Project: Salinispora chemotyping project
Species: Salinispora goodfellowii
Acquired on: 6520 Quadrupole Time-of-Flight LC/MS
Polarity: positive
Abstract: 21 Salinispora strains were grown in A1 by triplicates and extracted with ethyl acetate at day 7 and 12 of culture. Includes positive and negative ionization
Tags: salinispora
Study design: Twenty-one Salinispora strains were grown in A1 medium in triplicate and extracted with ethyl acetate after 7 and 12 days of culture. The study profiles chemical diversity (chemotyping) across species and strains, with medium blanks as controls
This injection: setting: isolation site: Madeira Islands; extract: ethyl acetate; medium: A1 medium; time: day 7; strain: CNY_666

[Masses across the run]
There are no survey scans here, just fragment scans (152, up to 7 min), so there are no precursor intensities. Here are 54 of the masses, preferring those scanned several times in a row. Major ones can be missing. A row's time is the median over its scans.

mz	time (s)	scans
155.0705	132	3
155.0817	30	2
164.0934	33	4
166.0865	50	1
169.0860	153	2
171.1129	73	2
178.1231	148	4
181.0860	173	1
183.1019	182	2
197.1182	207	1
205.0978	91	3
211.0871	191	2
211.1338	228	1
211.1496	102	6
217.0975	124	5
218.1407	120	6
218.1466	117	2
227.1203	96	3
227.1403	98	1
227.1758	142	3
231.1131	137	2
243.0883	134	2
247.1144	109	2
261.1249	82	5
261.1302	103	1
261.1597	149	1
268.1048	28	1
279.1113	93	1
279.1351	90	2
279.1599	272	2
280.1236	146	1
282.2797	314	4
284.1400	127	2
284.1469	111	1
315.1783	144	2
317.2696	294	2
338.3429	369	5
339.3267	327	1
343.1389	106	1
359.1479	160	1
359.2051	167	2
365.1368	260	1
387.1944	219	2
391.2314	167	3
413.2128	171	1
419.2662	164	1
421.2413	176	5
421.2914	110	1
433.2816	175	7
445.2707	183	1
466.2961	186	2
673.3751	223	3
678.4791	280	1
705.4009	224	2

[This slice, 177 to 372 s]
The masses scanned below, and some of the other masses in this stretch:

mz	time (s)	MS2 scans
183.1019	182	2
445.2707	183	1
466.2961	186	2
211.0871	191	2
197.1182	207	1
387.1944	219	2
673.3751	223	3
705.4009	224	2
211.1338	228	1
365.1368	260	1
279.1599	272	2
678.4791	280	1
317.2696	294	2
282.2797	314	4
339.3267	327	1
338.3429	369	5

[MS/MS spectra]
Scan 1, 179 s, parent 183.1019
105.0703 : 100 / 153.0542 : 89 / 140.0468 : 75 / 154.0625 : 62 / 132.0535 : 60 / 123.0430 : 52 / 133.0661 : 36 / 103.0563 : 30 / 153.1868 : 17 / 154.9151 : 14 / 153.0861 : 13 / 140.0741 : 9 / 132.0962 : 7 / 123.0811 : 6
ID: Ion C10H15O3+, likely [M+H]+ of C10H14O3; structure open.
Fragment ions: 154.0625: C8H10O3+• | 153.0542: C8H9O3+ (loss of C2H6) | 140.0468: C7H8O3+• | 123.0811: C8H11O+ (loss of C2H4O2) | 123.0430: C7H7O2+ (loss of C3H8O) | 105.0703: C8H9+ (loss of C2H6O3)

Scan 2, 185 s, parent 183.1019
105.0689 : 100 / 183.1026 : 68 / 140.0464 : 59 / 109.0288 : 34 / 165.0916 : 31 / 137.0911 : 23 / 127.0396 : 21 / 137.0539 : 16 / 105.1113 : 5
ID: Ion C10H15O3+, likely [M+H]+ of C10H14O3; structure open.
Structure candidates for C10H14O3 [M+H]+, most likely first: CCCCc1cc(OC)cc(=O)o1 (in silico) 0.07 | COc1cc(CC(C)C)oc(=O)c1 (in silico) 0.06 | not listed 0.87
Fragment ions: 183.1026: C10H15O3+ (precursor) | 165.0916: C10H13O2+ (loss of H2O) | 140.0464: C7H8O3+• | 127.0396: C6H7O3+ (loss of C4H8) | 109.0288: C6H5O2+ (loss of C4H10O) | 105.0689: C8H9+ (loss of C2H6O3)

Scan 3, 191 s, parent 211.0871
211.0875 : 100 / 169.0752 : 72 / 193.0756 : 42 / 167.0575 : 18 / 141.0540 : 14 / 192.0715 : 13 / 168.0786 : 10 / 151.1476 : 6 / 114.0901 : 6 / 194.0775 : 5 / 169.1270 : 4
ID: [M+H]+ of C13H10N2O; a weak lead is 1-acetyl beta carboline, CC(=O)c1nccc2c1[nH]c1ccccc12 or something close to it. This scan alone may not settle the call.
Structure candidates for C13H10N2O [M+H]+, most likely first: 1-acetyl beta carboline, CC(=O)c1nccc2c1[nH]c1ccccc12 0.43 | 1-(1H-perimidin-2-yl)ethanone, CC(=O)C1=Nc2cccc3cccc(c23)N1 0.05 | 1-(9H-pyrido[3,4-b]indol-4-yl)ethanone, CC(=O)c1cncc2[nH]c3ccccc3c12 0.03 | not listed 0.49
Fragment ions: 211.0875: C13H11N2O+ (precursor) | 193.0756: C13H9N2+ (loss of H2O) | 169.0752: C11H9N2+ (loss of C2H2O)

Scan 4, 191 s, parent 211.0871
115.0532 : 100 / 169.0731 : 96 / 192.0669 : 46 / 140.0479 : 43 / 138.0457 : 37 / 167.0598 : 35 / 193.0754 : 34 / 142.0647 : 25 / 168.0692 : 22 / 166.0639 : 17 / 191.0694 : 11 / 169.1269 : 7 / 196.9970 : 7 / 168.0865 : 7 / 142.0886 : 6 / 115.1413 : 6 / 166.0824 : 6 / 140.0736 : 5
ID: [M+H]+ of C13H10N2O; a weak lead is 1-acetyl beta carboline, CC(=O)c1nccc2c1[nH]c1ccccc12 or something close to it.
Structure candidates for C13H10N2O [M+H]+, most likely first: 1-acetyl beta carboline, CC(=O)c1nccc2c1[nH]c1ccccc12 0.46 | 1-(1H-perimidin-2-yl)ethanone, CC(=O)C1=Nc2cccc3cccc(c23)N1 0.06 | 1-(9H-pyrido[3,4-b]indol-4-yl)ethanone, CC(=O)c1cncc2[nH]c3ccccc3c12 0.03 | not listed 0.45
Fragment ions: 193.0754: C13H9N2+ (loss of H2O) | 192.0669: C13H8N2+• | 168.0692: C11H8N2+• | 167.0598: C11H7N2+ (loss of C2H4O) | 166.0639: C12H8N+ (loss of CH3NO) | 142.0647: C10H8N+ (loss of C3H3NO) | 138.0457: C11H6+• | 115.0532: C9H7+ (loss of C4H4N2O)

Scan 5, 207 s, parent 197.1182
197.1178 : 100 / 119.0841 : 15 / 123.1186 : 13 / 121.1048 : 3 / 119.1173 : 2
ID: Ion C11H17O3+, likely [M+H]+ of C11H16O3; structure open.

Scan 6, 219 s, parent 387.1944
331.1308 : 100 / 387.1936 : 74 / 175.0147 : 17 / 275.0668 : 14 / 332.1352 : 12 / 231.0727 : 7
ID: Formula candidates: C19H32O6P+, score 0.24; C24H28NaO3+, score 0.09. Mass differences fit C4H8 to 331.1308.

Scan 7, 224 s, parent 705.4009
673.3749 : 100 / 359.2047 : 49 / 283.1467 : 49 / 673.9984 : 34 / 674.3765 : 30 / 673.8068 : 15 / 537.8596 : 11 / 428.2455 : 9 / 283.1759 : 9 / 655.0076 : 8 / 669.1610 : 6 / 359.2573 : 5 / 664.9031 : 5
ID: Formula candidates: C42H57O9+, score 0.20. Mass differences fit CH4O to 673.3749.

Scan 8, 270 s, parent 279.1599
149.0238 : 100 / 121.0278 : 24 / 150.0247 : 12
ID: [M+H]+ of C16H22O4; a weak lead is Dibutyl phthalate, CCCCOC(=O)c1ccccc1C(=O)OCCCC or something close to it.
Fragment ions: 149.0238: C8H5O3+ (loss of C8H18O) | 121.0278: C7H5O2+ (loss of C9H18O2)

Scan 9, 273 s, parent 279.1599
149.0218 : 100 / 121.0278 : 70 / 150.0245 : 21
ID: The ion is C16H23O4+. This scan alone may not settle the call. Much of the strong signal is not assigned to this ion.

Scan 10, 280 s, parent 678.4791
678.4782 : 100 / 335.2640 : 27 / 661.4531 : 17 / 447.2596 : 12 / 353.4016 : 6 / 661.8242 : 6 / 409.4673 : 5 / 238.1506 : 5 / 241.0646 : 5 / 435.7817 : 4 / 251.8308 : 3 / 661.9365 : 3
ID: Ion formula probably C35H68NO11+. This scan alone may not settle the call.
Fragment ions: 678.4782: C35H68NO11+ (precursor) | 661.4531: C35H65O11+ (loss of NH3) | 447.2596: C22H39O9+

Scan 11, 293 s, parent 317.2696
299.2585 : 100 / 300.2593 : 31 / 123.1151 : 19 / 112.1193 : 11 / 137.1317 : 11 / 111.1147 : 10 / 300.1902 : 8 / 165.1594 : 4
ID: Probably MG 15:0, C18H36O4, as [M+H]+.
Fragment ions: 299.2585: C18H35O3+ (loss of H2O) | 137.1317: C10H17+

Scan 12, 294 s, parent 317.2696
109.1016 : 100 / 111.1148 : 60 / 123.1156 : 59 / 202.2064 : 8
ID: Ion C18H37O4+, likely [M+H]+ of C18H36O4; structure open.
Fragment ions: 123.1156: C9H15+ | 109.1016: C8H13+

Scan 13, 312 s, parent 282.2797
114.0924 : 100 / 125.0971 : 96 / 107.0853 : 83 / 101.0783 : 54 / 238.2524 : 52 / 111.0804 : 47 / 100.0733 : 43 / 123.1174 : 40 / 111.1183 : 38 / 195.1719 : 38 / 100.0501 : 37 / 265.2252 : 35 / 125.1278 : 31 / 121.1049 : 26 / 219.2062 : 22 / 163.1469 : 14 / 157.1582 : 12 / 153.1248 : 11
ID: The ion is C18H36NO+.

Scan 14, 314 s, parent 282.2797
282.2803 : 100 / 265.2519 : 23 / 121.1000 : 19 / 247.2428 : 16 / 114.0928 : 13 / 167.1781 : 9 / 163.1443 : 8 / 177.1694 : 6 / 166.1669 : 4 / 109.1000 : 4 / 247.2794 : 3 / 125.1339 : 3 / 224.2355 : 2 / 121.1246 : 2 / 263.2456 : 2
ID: The ion is C18H36NO+.
Fragment ions: 282.2803: C18H36NO+ (precursor) | 265.2519: C18H33O+ (loss of NH3) | 247.2428: C18H31+ (loss of H2O + NH3) | 224.2355: C15H30N+ (loss of C3H6O) | 167.1781: C12H23+ (loss of C6H13NO) | 121.1000: C9H13+ | 109.1000: C8H13+ (loss of C10H23NO)

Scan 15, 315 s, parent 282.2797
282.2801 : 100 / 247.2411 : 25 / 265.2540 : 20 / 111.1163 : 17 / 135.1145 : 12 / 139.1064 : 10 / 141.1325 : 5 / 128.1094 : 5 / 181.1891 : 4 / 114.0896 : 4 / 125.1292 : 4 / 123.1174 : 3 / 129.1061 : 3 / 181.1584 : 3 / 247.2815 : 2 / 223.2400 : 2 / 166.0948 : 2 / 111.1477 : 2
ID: The ion is C18H36NO+.
Fragment ions: 282.2801: C18H36NO+ (precursor) | 265.2540: C18H33O+ (loss of NH3) | 247.2411: C18H31+ (loss of H2O + NH3) | 223.2400: C16H31+ (loss of C2H5NO) | 181.1584: C12H21O+ (loss of C6H15N) | 123.1174: C9H15+ (loss of C9H21NO) | 111.1163: C8H15+ (loss of C10H21NO)

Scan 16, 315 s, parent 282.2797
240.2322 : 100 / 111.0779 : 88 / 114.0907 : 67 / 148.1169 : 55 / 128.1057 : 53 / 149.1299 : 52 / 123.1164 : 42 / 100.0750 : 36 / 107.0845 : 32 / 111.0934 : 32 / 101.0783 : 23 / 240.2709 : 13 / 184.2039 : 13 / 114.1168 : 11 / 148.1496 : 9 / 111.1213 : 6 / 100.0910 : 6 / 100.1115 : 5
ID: The ion is C18H36NO+.
Fragment ions: 240.2322: C15H30NO+ (loss of C3H6) | 128.1057: C7H14NO+ (loss of C11H22) | 123.1164: C9H15+ (loss of C9H21NO) | 114.0907: C6H12NO+ (loss of C12H24) | 107.0845: C8H11+ | 100.1115: C6H14N+ (loss of C12H22O) | 100.0750: C5H10NO+ (loss of C13H26)

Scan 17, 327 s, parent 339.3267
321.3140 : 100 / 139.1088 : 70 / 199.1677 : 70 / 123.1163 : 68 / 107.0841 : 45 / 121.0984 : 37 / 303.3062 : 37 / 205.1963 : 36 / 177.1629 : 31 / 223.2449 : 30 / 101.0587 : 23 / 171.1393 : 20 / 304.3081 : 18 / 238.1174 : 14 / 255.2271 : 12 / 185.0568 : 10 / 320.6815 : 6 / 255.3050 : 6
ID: Ion C22H43O2+, likely [M+H]+ of C22H42O2; structure open.
Fragment ions: 321.3140: C22H41O+ (loss of H2O) | 303.3062: C22H39+ (loss of 2 H2O) | 255.3050: C18H39+ (loss of C4H4O2) | 199.1677: C12H23O2+ (loss of C10H20) | 177.1629: C13H21+ | 123.1163: C9H15+ | 107.0841: C8H11+ | 101.0587: C5H9O2+

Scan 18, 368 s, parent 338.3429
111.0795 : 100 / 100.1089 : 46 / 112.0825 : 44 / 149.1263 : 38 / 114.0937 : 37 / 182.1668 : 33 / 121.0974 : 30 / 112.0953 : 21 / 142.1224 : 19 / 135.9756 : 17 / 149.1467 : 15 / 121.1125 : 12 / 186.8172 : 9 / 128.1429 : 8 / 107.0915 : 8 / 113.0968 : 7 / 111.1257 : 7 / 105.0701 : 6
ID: Ion formula probably C22H44NO+. Much of the strong signal is not assigned to this ion.

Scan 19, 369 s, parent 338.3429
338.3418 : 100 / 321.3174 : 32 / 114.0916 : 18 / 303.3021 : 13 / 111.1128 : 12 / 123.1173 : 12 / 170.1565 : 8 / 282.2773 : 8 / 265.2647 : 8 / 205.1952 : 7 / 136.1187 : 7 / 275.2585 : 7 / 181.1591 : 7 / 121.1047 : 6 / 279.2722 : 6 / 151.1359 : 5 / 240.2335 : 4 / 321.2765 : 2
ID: Ion C22H44NO+, likely [M+H]+ of C22H43NO; structure open.

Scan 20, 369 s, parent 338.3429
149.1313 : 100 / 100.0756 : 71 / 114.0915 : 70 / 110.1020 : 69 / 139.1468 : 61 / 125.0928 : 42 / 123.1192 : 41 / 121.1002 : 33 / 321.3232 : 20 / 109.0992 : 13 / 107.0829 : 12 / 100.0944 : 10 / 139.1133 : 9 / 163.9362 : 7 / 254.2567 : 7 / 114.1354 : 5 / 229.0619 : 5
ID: The ion is C22H44NO+.
Fragment ions: 149.1313: C11H17+ | 139.1468: C10H19+ (loss of C12H25NO) | 121.1002: C9H13+ | 114.0915: C6H12NO+ | 100.0756: C5H10NO+

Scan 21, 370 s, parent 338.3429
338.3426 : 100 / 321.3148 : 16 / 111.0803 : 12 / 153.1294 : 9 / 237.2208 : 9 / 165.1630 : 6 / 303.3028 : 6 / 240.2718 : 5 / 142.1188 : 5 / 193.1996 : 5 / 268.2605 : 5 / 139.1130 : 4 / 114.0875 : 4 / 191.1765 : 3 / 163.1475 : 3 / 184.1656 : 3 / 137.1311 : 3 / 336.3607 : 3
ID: The ion is C22H44NO+.
Fragment ions: 338.3426: C22H44NO+ (precursor) | 321.3148: C22H41O+ (loss of NH3) | 303.3028: C22H39+ (loss of H2O + NH3) | 237.2208: C16H29O+ (loss of C6H15N) | 165.1630: C12H21+ (loss of C10H23NO) | 163.1475: C12H19+ | 137.1311: C10H17+ | 111.0803: C7H11O+

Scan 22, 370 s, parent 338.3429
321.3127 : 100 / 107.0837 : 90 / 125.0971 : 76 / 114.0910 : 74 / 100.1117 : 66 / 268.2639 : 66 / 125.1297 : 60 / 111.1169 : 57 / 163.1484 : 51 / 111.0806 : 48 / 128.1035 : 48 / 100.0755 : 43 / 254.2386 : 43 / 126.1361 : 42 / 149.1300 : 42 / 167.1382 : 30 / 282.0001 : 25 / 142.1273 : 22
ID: Ion C22H44NO+, likely [M+H]+ of C22H43NO; structure open.

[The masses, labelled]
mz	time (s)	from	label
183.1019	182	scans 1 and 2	probably C10H14O3 [M+H]+
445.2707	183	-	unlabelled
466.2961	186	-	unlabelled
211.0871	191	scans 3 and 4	tentatively 1-acetyl beta carboline or an isomer, C13H10N2O [M+H]+
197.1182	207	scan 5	probably C11H16O3 [M+H]+
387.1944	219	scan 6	unlabelled
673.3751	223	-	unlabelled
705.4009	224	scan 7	unlabelled
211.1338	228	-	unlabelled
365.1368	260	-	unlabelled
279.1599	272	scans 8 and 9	tentatively Dibutyl phthalate or an isomer, C16H22O4 [M+H]+, usually a lab contaminant
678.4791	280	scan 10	tentatively C35H68NO11+
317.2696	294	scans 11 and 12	likely MG 15:0, C18H36O4 [M+H]+
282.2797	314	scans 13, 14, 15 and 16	probably C18H36NO+
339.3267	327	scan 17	probably C22H42O2 [M+H]+
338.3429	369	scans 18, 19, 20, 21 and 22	probably C22H43NO [M+H]+